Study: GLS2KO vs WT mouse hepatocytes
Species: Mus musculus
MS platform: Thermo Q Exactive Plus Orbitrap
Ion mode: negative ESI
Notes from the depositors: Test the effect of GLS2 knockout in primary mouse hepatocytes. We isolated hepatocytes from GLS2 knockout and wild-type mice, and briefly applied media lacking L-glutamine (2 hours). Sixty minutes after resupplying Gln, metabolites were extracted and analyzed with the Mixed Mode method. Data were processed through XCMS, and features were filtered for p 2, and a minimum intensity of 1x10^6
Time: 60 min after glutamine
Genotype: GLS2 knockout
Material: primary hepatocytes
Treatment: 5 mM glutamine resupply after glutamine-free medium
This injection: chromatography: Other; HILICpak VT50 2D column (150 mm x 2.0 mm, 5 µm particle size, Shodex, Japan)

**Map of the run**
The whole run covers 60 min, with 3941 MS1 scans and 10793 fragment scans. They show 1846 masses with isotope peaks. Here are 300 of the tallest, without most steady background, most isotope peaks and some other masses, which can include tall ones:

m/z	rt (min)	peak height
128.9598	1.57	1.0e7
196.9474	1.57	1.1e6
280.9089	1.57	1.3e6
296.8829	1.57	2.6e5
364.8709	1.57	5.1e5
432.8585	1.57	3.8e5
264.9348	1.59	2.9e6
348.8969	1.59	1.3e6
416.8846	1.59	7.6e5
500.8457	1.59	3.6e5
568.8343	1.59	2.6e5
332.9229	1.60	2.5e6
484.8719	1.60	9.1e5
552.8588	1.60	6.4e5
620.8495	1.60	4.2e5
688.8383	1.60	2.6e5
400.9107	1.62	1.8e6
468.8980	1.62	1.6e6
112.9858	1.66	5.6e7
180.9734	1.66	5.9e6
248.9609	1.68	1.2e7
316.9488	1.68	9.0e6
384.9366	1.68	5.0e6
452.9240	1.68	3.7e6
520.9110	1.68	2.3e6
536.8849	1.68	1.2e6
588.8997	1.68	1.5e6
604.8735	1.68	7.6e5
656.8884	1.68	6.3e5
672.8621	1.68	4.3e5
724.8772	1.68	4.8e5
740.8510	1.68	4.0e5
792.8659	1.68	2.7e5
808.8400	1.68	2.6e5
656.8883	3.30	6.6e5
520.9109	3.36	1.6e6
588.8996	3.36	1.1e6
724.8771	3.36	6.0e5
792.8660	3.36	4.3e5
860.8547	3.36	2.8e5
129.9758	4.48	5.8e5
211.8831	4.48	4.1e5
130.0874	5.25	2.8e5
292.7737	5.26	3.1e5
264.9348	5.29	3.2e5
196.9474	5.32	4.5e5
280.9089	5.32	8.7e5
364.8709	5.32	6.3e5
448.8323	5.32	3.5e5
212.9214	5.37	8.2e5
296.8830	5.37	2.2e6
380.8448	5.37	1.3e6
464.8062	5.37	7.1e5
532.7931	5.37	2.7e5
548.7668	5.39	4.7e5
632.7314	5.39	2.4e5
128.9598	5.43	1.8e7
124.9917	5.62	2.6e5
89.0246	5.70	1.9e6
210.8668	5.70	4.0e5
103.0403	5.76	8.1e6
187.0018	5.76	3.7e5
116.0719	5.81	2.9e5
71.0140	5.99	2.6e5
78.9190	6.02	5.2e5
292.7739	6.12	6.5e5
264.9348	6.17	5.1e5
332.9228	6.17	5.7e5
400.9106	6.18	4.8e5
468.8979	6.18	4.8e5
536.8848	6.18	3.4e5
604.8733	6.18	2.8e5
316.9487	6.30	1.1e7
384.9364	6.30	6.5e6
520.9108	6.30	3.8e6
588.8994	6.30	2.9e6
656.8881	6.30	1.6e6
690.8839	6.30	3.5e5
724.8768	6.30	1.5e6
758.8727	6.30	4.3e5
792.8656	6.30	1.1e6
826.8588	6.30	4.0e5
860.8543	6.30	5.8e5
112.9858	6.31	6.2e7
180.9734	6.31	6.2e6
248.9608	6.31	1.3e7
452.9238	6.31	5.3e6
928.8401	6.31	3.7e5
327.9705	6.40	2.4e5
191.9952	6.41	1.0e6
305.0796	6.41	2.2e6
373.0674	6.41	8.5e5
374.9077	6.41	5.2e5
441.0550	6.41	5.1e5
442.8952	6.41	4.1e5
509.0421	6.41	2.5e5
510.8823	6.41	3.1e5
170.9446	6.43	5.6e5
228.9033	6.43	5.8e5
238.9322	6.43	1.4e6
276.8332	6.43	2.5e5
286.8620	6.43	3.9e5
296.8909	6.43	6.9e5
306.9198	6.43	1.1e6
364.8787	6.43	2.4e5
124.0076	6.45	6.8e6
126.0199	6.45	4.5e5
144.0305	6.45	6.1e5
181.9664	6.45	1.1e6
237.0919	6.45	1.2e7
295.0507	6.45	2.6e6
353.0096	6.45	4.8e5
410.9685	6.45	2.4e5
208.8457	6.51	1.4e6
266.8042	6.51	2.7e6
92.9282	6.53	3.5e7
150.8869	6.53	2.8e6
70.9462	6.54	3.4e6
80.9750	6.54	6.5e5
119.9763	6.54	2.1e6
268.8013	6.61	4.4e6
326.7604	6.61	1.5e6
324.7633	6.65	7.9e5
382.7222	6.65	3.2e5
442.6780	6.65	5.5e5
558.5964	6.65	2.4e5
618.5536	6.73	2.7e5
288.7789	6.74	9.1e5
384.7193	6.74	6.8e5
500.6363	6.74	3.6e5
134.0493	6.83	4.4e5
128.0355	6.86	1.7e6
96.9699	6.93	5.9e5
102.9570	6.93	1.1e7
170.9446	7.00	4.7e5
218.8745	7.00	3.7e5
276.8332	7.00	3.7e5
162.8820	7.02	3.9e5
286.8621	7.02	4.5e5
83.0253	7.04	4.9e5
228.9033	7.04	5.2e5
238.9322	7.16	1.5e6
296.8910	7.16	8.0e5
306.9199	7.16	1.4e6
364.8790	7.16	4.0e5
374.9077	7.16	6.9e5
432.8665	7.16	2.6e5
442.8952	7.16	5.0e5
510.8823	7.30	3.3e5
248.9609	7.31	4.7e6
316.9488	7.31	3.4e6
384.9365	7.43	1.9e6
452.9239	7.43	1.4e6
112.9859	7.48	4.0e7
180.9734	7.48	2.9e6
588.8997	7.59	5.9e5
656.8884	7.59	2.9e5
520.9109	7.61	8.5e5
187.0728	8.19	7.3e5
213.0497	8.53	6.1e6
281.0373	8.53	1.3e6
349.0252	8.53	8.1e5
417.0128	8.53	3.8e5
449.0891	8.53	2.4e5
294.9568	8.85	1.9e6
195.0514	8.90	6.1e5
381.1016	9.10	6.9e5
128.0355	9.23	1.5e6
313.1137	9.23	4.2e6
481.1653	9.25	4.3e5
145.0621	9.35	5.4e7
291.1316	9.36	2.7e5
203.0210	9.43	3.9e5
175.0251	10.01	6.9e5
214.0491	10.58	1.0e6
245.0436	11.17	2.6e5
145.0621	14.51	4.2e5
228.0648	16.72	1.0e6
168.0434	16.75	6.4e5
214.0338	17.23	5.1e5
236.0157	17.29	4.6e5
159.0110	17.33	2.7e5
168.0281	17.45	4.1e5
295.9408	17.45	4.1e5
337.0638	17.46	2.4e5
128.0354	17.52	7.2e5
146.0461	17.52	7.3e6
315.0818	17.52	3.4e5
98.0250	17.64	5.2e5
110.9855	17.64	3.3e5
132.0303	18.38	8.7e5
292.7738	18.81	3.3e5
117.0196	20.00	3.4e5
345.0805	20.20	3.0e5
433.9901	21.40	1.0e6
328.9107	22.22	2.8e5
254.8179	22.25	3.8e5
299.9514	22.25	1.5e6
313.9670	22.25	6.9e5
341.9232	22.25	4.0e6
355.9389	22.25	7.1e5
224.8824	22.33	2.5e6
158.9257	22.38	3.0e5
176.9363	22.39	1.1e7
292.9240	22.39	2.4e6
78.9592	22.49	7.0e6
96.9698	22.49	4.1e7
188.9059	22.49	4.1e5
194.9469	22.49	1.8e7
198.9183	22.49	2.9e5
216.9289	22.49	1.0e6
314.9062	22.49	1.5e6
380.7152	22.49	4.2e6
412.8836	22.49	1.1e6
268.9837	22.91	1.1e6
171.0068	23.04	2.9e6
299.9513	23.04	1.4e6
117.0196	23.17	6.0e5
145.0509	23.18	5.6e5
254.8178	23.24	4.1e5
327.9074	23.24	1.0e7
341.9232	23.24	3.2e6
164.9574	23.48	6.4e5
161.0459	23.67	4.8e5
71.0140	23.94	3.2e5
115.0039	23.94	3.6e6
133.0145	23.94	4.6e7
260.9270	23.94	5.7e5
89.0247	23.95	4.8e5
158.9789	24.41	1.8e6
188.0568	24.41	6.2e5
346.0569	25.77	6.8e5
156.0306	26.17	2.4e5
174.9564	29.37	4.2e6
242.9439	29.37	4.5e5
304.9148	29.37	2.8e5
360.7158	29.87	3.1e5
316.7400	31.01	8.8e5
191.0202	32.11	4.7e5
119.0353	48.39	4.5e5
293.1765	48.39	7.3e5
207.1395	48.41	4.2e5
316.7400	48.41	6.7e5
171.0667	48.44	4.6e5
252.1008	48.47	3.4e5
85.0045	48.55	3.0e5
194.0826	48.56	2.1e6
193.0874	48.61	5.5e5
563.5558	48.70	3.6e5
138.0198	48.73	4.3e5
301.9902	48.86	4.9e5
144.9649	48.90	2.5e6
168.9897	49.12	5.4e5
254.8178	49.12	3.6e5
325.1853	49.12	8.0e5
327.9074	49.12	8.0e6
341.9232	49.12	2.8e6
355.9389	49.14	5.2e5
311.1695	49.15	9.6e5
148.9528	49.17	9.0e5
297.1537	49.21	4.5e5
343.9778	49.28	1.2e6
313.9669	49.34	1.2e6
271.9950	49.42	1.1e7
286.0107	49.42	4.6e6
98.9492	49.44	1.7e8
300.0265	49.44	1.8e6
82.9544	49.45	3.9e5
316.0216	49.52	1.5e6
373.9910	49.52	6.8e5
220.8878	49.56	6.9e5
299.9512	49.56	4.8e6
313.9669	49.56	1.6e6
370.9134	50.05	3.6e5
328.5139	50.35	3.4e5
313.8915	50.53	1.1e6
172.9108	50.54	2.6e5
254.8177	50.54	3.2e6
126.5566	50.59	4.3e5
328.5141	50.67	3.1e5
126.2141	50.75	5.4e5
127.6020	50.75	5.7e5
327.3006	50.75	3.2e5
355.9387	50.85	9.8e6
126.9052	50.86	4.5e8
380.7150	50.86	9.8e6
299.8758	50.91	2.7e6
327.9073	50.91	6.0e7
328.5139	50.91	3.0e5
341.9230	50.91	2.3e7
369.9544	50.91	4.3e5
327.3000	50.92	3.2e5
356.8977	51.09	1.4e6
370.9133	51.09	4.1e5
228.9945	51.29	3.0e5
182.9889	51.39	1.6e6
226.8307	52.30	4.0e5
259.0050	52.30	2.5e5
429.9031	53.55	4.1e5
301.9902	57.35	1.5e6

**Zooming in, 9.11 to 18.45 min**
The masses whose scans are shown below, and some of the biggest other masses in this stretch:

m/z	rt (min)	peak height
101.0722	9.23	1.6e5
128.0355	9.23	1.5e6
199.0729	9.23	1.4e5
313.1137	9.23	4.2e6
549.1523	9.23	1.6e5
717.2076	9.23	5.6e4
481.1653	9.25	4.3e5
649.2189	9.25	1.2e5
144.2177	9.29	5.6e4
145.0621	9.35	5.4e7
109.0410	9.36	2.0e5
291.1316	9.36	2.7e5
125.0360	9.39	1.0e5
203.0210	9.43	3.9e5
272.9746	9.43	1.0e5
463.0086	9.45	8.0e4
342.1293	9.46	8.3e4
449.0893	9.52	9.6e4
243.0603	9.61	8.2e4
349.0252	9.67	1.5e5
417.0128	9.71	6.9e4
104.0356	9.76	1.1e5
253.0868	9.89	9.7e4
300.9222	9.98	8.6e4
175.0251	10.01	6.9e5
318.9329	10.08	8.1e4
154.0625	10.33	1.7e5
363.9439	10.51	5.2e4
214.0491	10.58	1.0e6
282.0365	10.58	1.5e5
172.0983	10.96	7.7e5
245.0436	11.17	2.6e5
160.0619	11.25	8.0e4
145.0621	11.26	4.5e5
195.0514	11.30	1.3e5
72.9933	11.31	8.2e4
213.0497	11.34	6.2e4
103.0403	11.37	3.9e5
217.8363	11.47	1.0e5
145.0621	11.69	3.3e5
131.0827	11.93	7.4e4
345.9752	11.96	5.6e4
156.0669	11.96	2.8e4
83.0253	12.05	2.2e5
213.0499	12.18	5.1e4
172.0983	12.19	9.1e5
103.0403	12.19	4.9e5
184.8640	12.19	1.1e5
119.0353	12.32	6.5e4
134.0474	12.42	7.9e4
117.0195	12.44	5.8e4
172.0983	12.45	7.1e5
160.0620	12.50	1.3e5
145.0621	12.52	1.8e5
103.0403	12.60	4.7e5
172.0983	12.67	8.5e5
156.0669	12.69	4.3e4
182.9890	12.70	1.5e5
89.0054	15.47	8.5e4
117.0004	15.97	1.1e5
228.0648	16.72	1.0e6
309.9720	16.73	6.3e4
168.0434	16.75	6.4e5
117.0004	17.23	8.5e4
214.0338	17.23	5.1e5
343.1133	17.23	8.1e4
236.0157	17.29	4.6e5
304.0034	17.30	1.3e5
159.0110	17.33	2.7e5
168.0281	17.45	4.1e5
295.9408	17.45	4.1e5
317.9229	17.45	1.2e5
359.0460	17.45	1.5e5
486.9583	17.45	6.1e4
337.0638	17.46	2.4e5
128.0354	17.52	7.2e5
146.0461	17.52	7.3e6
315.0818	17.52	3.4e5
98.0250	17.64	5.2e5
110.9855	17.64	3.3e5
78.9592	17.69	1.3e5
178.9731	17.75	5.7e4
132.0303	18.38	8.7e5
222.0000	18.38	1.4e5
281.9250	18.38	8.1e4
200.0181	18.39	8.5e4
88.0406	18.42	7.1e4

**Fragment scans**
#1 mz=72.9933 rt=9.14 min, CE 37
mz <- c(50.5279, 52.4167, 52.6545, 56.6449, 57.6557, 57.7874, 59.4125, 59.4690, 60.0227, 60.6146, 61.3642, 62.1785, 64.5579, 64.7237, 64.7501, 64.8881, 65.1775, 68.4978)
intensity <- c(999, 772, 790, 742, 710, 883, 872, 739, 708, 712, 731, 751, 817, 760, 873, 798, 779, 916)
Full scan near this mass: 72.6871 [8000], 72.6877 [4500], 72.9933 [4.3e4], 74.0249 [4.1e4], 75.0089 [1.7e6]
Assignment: Composition C2HO3-; not identified further. Some main peaks are unassigned, so the spectrum may be mixed.

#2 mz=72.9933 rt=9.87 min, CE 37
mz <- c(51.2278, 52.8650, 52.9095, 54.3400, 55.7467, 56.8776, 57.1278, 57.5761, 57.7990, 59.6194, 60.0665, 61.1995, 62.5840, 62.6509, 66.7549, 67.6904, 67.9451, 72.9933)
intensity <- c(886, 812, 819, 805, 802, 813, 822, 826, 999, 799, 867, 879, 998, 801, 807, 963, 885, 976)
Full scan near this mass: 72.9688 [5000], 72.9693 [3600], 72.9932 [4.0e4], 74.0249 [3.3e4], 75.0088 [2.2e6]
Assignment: C2HO3-; most likely C2H2O3 as [M-H]-. No structure assigned. Some main peaks are unassigned, so the spectrum may be mixed.

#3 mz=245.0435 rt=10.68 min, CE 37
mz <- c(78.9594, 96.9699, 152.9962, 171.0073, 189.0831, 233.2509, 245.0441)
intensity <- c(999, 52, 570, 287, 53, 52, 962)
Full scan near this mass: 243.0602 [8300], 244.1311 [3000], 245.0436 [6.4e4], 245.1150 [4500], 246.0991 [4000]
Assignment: Composition C6H14O8P-; not identified further.
Peak assignments:
245.0441 precursor
171.0073 C3H8O6P- (C3H6O2 lost)
152.9962 C3H6O5P- (C3H8O3 lost)
96.9699 H2O4P- (C6H12O4 lost)
78.9594 O3P- (C6H14O5 lost)

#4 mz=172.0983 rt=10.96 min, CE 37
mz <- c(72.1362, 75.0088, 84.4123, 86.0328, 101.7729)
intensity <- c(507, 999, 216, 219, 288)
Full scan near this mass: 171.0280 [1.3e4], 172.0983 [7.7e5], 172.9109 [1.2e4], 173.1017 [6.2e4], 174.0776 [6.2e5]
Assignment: C8H14NO3-; most likely C8H15NO3 as [M-H]-. No structure assigned. Some main peaks are unassigned, so the spectrum may be mixed.

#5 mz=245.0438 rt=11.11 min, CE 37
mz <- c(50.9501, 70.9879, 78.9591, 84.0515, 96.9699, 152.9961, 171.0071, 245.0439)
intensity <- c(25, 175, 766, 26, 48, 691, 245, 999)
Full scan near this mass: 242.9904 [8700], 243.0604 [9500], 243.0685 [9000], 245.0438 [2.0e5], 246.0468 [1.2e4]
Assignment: Composition C6H14O8P-; not identified further.
Peak assignments:
245.0439 precursor
171.0071 C3H8O6P- (C3H6O2 lost)
152.9961 C3H6O5P- (C3H8O3 lost)
96.9699 H2O4P- (C6H12O4 lost)
78.9591 O3P- (C6H14O5 lost)

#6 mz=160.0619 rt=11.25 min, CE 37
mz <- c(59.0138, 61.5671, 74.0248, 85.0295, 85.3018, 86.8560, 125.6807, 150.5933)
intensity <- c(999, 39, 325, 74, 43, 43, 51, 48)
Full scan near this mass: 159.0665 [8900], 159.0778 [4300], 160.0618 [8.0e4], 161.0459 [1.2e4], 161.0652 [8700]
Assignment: Composition C6H10NO4-; not identified further.
Peak assignments:
85.0295 C4H5O2- (C2H5NO2 lost)
74.0248 C2H4NO2- (C4H6O2 lost)
59.0138 C2H3O2- (C4H7NO2 lost)

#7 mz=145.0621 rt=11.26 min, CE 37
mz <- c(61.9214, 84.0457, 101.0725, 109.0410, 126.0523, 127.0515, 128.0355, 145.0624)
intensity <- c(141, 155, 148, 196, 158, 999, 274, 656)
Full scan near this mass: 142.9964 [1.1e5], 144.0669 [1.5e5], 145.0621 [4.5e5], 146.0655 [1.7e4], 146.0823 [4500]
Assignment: Composition C5H9N2O3-; not identified further.
Peak assignments:
145.0624 precursor
128.0355 C5H6NO3- (NH3 lost)
127.0515 C5H7N2O2- (H2O lost)
109.0410 C5H5N2O- (2 H2O lost)
101.0725 C4H9N2O- (CO2 lost)
84.0457 C4H6NO- (CH3NO2 lost)

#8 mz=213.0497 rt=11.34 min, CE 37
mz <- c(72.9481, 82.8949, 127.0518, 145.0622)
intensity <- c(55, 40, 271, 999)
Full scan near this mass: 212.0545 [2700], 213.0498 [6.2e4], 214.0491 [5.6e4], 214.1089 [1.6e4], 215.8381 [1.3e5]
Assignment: [M-H+HCOONa]- of C5H10N2O3; best candidate, uncertain: Glutamine, NC(=O)CCC(N)C(=O)O. Another ion of the same compound would help confirm this.
Peak assignments:
145.0622 C5H9N2O3- (CHNaO2 lost)
127.0518 C5H7N2O2- (CH3NaO3 lost)

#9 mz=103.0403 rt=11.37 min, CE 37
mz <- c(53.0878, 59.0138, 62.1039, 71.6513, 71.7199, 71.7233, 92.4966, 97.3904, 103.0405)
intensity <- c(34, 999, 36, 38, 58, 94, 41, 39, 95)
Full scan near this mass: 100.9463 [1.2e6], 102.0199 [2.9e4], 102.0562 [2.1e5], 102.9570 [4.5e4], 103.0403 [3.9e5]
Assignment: Composition C4H7O3-; not identified further. A better scan would help confirm this.
Peak assignments:
103.0405 precursor
59.0138 C2H3O2- (C2H4O lost)

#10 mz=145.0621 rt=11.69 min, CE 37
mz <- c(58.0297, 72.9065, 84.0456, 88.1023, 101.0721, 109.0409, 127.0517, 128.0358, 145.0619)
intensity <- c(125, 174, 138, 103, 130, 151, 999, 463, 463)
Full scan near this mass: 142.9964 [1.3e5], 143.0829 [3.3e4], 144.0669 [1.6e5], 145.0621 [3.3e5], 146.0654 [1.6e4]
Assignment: Composition C5H9N2O3-; not identified further.
Peak assignments:
145.0619 precursor
128.0358 C5H6NO3- (NH3 lost)
127.0517 C5H7N2O2- (H2O lost)
109.0409 C5H5N2O- (2 H2O lost)
101.0721 C4H9N2O- (CO2 lost)
84.0456 C4H6NO- (CH3NO2 lost)
58.0297 C2H4NO- (C3H5NO2 lost)

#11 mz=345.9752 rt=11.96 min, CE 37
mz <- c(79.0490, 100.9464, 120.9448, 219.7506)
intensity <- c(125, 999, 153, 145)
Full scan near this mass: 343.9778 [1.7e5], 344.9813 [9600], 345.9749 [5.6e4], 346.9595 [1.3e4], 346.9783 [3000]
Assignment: Reads as inorganic or metal-containing ion.

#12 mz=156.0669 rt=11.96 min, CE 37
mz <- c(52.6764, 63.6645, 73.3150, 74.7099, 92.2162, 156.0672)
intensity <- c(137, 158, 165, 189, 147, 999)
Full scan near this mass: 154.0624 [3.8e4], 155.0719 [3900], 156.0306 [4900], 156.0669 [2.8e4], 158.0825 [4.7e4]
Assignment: Best ion formula, uncertain: C7H10NO3-. Another ion of the same compound would help confirm this.

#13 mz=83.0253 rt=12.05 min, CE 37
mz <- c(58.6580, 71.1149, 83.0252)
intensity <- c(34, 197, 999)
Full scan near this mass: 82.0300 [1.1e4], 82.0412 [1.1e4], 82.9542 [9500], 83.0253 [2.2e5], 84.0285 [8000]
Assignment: Best ion formula, uncertain: C3H3N2O-. A better scan would help confirm this.

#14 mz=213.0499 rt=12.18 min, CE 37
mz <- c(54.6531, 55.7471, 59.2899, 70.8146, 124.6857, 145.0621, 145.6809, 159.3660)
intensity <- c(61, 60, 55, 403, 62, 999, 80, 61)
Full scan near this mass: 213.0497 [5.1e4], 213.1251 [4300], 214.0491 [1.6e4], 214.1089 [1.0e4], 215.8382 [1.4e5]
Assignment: C6H10N2NaO5-; most likely C5H10N2O3 as [M-H+HCOONa]-. No structure assigned. Another ion of the same compound would help confirm this.
Peak assignments:
145.0621 C5H9N2O3- (CHNaO2 lost)

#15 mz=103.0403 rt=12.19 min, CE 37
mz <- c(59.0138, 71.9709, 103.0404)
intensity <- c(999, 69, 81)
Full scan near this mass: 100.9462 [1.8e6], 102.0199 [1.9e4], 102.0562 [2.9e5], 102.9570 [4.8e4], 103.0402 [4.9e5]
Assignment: Composition C4H7O3-; not identified further.
Peak assignments:
103.0404 precursor
59.0138 C2H3O2- (C2H4O lost)

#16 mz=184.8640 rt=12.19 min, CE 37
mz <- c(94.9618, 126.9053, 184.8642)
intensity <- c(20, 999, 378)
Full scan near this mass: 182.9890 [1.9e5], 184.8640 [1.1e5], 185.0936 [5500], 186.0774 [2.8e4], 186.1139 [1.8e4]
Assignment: Reads as inorganic or metal-containing ion.

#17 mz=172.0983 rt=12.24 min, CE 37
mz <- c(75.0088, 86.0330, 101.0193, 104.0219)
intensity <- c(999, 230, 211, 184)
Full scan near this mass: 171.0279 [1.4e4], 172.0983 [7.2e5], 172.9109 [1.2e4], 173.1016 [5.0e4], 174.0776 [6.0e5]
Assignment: C8H14NO3-; most likely C8H15NO3 as [M-H]-. No structure assigned.
Peak assignments:
75.0088 C2H3O3- (C6H11N lost)

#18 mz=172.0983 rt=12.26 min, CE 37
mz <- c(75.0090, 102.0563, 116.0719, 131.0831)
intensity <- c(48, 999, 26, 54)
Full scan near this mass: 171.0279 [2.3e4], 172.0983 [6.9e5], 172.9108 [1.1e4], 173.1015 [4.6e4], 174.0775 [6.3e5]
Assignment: C8H14NO3-; most likely C8H15NO3 as [M-H]-. No structure assigned.
Peak assignments:
102.0563 C4H8NO2- (C4H6O lost)
75.0090 C2H3O3- (C6H11N lost)

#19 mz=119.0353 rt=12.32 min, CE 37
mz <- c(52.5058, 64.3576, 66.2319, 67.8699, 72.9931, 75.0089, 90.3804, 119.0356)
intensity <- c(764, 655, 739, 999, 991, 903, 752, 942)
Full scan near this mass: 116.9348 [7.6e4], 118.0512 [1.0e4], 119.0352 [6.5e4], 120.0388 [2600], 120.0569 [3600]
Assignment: Composition C4H7O4-; not identified further. Some main peaks are unassigned, so the spectrum may be mixed.

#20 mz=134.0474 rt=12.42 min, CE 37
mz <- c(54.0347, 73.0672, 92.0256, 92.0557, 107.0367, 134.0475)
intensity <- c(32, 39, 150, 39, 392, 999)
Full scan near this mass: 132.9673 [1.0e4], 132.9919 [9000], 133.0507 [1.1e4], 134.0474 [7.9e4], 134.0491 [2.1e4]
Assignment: Composition C5H4N5-; not identified further.
Peak assignments:
134.0475 precursor
107.0367 C4H3N4- (HCN lost)
92.0256 C4H2N3- (CH2N2 lost)

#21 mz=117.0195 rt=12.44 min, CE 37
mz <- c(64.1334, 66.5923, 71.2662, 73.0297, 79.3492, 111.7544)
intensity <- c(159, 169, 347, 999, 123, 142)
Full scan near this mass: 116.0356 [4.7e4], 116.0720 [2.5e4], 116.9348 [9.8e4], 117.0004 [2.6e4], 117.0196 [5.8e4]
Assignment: C4H5O4-; most likely C4H6O4 as [M-H]-. No structure assigned. A better scan would help confirm this. The spectrum may be mixed.
Ranked candidates for C4H6O4 [M-H]-:
Succinic acid, O=C(O)CCC(=O)O (33%)
Methylmalonic acid, CC(C(=O)O)C(=O)O (5%)
other (62%)
Peak assignments:
73.0297 C3H5O2- (CO2 lost)

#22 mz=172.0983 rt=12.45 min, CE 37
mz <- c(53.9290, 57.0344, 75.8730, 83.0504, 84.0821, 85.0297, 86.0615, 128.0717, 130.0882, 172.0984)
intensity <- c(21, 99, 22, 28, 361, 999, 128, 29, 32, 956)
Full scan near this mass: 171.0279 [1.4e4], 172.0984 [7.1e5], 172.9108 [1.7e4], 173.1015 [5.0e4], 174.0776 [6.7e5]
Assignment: C8H14NO3-; most likely C8H15NO3 as [M-H]-. No structure assigned.
Ranked candidates for C8H15NO3 [M-H]-:
CC(C)(C(=O)O)N1CCOCC1 (33%)
other (67%)
Peak assignments:
172.0984 precursor
86.0615 C4H8NO- (C4H6O2 lost)
85.0297 C4H5O2- (C4H9NO lost)
84.0821 C5H10N- (C3H4O3 lost)
57.0344 C3H5O- (C5H9NO2 lost)

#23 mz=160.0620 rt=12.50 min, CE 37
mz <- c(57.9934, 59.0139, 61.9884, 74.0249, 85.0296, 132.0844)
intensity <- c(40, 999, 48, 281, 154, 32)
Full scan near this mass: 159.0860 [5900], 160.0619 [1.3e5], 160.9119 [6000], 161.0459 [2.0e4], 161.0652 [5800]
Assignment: Composition C6H10NO4-; not identified further.
Peak assignments:
85.0296 C4H5O2- (C2H5NO2 lost)
74.0249 C2H4NO2- (C4H6O2 lost)
59.0139 C2H3O2- (C4H7NO2 lost)
57.9934 CNO2- (C5H10O2 lost)

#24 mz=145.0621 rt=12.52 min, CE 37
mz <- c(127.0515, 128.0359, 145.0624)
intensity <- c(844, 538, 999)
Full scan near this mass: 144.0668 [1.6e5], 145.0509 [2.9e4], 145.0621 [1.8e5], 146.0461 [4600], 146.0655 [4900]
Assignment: Composition C5H9N2O3-; not identified further.
Peak assignments:
145.0624 precursor
128.0359 C5H6NO3- (NH3 lost)
127.0515 C5H7N2O2- (H2O lost)

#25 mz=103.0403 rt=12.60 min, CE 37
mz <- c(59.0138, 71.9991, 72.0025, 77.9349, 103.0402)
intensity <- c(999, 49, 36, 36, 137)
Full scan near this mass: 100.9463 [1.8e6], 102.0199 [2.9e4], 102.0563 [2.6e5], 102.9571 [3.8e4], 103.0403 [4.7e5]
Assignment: Composition C4H7O3-; not identified further.
Peak assignments:
103.0402 precursor
59.0138 C2H3O2- (C2H4O lost)

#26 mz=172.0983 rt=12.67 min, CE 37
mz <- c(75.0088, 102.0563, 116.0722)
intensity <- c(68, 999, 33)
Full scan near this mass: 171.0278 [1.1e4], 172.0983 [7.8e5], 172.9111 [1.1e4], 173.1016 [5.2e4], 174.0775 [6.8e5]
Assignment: C8H14NO3-; most likely C8H15NO3 as [M-H]-. No structure assigned.
Peak assignments:
102.0563 C4H8NO2- (C4H6O lost)
75.0088 C2H3O3- (C6H11N lost)

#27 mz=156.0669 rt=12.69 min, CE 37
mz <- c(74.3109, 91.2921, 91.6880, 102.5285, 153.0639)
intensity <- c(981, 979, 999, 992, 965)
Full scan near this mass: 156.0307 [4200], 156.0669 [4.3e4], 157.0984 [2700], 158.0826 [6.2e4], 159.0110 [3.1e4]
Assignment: Best ion formula, uncertain: C7H10NO3-. Another ion of the same compound would help confirm this. Some main peaks are unassigned, so the spectrum may be mixed.

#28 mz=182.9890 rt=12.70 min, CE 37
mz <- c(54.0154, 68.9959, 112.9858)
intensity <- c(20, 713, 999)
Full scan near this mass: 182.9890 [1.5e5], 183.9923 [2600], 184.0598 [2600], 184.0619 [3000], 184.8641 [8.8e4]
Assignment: Composition C3HF6O2-; not identified further.
Peak assignments:
112.9858 C2F3O2- (CHF3 lost)
68.9959 CF3- (C2HF3O2 lost)

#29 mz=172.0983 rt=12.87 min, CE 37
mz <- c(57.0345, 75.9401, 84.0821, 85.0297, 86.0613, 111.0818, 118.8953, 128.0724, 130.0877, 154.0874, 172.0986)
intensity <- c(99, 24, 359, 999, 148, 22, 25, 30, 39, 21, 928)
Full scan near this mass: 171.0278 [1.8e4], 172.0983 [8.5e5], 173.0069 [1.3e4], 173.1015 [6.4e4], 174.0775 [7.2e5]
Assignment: C8H14NO3-; most likely C8H15NO3 as [M-H]-. No structure assigned.
Ranked candidates for C8H15NO3 [M-H]-:
CC(C)(C(=O)O)N1CCOCC1 (33%)
other (67%)
Peak assignments:
172.0986 precursor
86.0613 C4H8NO- (C4H6O2 lost)
85.0297 C4H5O2- (C4H9NO lost)
84.0821 C5H10N- (C3H4O3 lost)
57.0345 C3H5O- (C5H9NO2 lost)

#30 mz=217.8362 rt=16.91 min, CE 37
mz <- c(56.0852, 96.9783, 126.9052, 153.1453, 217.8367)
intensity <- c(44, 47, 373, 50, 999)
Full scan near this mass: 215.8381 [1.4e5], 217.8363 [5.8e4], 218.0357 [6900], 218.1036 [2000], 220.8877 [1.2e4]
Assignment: Reads as inorganic or metal-containing ion.

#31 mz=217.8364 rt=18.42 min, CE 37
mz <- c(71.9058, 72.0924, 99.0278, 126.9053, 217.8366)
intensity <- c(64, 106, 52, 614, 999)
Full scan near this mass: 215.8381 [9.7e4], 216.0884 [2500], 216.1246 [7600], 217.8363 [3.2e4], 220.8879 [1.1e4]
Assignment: Reads as inorganic or metal-containing ion.

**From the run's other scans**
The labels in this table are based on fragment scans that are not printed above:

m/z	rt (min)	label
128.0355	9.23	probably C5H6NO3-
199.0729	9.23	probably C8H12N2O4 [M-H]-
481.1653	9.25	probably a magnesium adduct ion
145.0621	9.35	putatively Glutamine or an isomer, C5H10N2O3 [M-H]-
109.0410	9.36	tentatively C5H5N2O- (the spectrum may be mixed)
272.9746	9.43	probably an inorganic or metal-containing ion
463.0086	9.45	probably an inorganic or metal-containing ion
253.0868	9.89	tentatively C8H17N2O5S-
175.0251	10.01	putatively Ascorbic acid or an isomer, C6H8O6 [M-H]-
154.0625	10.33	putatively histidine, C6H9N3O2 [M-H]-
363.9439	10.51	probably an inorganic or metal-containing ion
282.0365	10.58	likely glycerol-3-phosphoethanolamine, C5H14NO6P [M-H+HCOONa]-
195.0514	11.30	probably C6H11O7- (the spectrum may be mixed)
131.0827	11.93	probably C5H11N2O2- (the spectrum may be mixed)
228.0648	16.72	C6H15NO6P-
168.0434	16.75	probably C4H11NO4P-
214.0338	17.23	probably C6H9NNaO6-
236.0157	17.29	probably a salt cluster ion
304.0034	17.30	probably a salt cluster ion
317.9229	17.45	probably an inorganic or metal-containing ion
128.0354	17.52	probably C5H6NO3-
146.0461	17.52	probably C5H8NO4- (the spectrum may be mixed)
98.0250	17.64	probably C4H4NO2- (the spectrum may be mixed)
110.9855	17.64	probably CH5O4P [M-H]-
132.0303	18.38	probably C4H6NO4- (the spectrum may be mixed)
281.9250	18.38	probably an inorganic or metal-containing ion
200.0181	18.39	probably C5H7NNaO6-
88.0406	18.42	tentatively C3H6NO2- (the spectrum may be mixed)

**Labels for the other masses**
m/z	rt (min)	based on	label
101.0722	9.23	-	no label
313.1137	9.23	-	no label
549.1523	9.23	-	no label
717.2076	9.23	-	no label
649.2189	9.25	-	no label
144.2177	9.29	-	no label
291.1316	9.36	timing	probably [2M-H]- of the molecule that gives 145.0621 (putatively Glutamine or an isomer)
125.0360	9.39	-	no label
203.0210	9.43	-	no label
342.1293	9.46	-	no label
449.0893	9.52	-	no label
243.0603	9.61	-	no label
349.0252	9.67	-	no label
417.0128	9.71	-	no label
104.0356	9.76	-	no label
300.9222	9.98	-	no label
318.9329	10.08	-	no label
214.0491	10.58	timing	probably [M-H]- of the molecule that gives 282.0365 (likely glycerol-3-phosphoethanolamine)
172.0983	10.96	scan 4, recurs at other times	probably C8H15NO3 [M-H]- (the spectrum may be mixed) (perhaps background, or a peak's tail)
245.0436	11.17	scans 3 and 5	C6H14O8P-
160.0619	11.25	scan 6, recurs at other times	C6H10NO4- (perhaps background, or a peak's tail)
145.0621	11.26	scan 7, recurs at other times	C5H9N2O3- (perhaps background, or a peak's tail)
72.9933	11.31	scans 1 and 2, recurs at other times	probably C2H2O3 [M-H]- (the spectrum may be mixed) (perhaps background, or a peak's tail)
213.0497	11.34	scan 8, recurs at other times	tentatively Glutamine, C5H10N2O3 [M-H+HCOONa]- (perhaps background, or a peak's tail)
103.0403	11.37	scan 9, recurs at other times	probably C4H7O3- (perhaps background, or a peak's tail)
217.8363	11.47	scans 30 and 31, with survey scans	probably an isotope peak of 215.8381
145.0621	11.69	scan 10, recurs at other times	C5H9N2O3- (perhaps background, or a peak's tail)
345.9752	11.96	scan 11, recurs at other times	probably an inorganic or metal-containing ion (perhaps background, or a peak's tail)
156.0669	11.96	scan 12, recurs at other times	tentatively C7H10NO3- (perhaps background, or a peak's tail)
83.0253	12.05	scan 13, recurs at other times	tentatively C3H3N2O- (perhaps background, or a peak's tail)
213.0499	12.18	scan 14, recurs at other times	probably C5H10N2O3 [M-H+HCOONa]- (perhaps background, or a peak's tail)
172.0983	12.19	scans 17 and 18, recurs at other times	probably C8H15NO3 [M-H]- (perhaps background, or a peak's tail)
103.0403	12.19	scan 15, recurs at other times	C4H7O3- (perhaps background, or a peak's tail)
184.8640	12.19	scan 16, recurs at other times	probably an inorganic or metal-containing ion (perhaps background, or a peak's tail)
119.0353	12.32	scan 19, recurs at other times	probably C4H7O4- (the spectrum may be mixed) (perhaps background, or a peak's tail)
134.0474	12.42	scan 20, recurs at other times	C5H4N5- (perhaps background, or a peak's tail)
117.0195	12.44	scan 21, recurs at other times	probably C4H6O4 [M-H]- (the spectrum may be mixed) (perhaps background, or a peak's tail)
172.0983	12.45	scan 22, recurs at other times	probably C8H15NO3 [M-H]- (perhaps background, or a peak's tail)
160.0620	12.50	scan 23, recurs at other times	C6H10NO4- (perhaps background, or a peak's tail)
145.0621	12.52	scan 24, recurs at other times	C5H9N2O3- (perhaps background, or a peak's tail)
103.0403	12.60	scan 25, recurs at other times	C4H7O3- (perhaps background, or a peak's tail)
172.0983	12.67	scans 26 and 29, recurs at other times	probably C8H15NO3 [M-H]- (perhaps background, or a peak's tail)
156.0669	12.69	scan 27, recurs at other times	tentatively C7H10NO3- (the spectrum may be mixed) (perhaps background, or a peak's tail)
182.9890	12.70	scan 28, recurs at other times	C3HF6O2- (perhaps background, or a peak's tail)
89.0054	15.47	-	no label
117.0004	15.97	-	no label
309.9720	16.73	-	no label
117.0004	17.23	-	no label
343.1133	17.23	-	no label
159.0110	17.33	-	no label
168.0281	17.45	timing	probably [M+Na-2H]- of the molecule that gives 146.0461 (C5H9NO4)
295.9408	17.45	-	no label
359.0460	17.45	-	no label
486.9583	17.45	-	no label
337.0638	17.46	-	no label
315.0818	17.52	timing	probably [2M+Na-2H]- of the molecule that gives 146.0461 (C5H9NO4)
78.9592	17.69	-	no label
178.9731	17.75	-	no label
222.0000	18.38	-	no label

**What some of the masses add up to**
- At 9.35 min, 2 masses probably come from one molecule, putatively Glutamine or an isomer (C5H10N2O3): 145.0621 [M-H]- and 291.1316 [2M-H]-.
- At 10.58 min, 2 masses probably come from one molecule, likely glycerol-3-phosphoethanolamine (C5H14NO6P): 282.0365 [M-H+HCOONa]- and 214.0491 [M-H]-.
- At 17.52 min, 3 masses probably come from one molecule, C5H9NO4: 146.0461 [M-H]-, 168.0281 [M+Na-2H]- and 315.0818 [2M+Na-2H]-.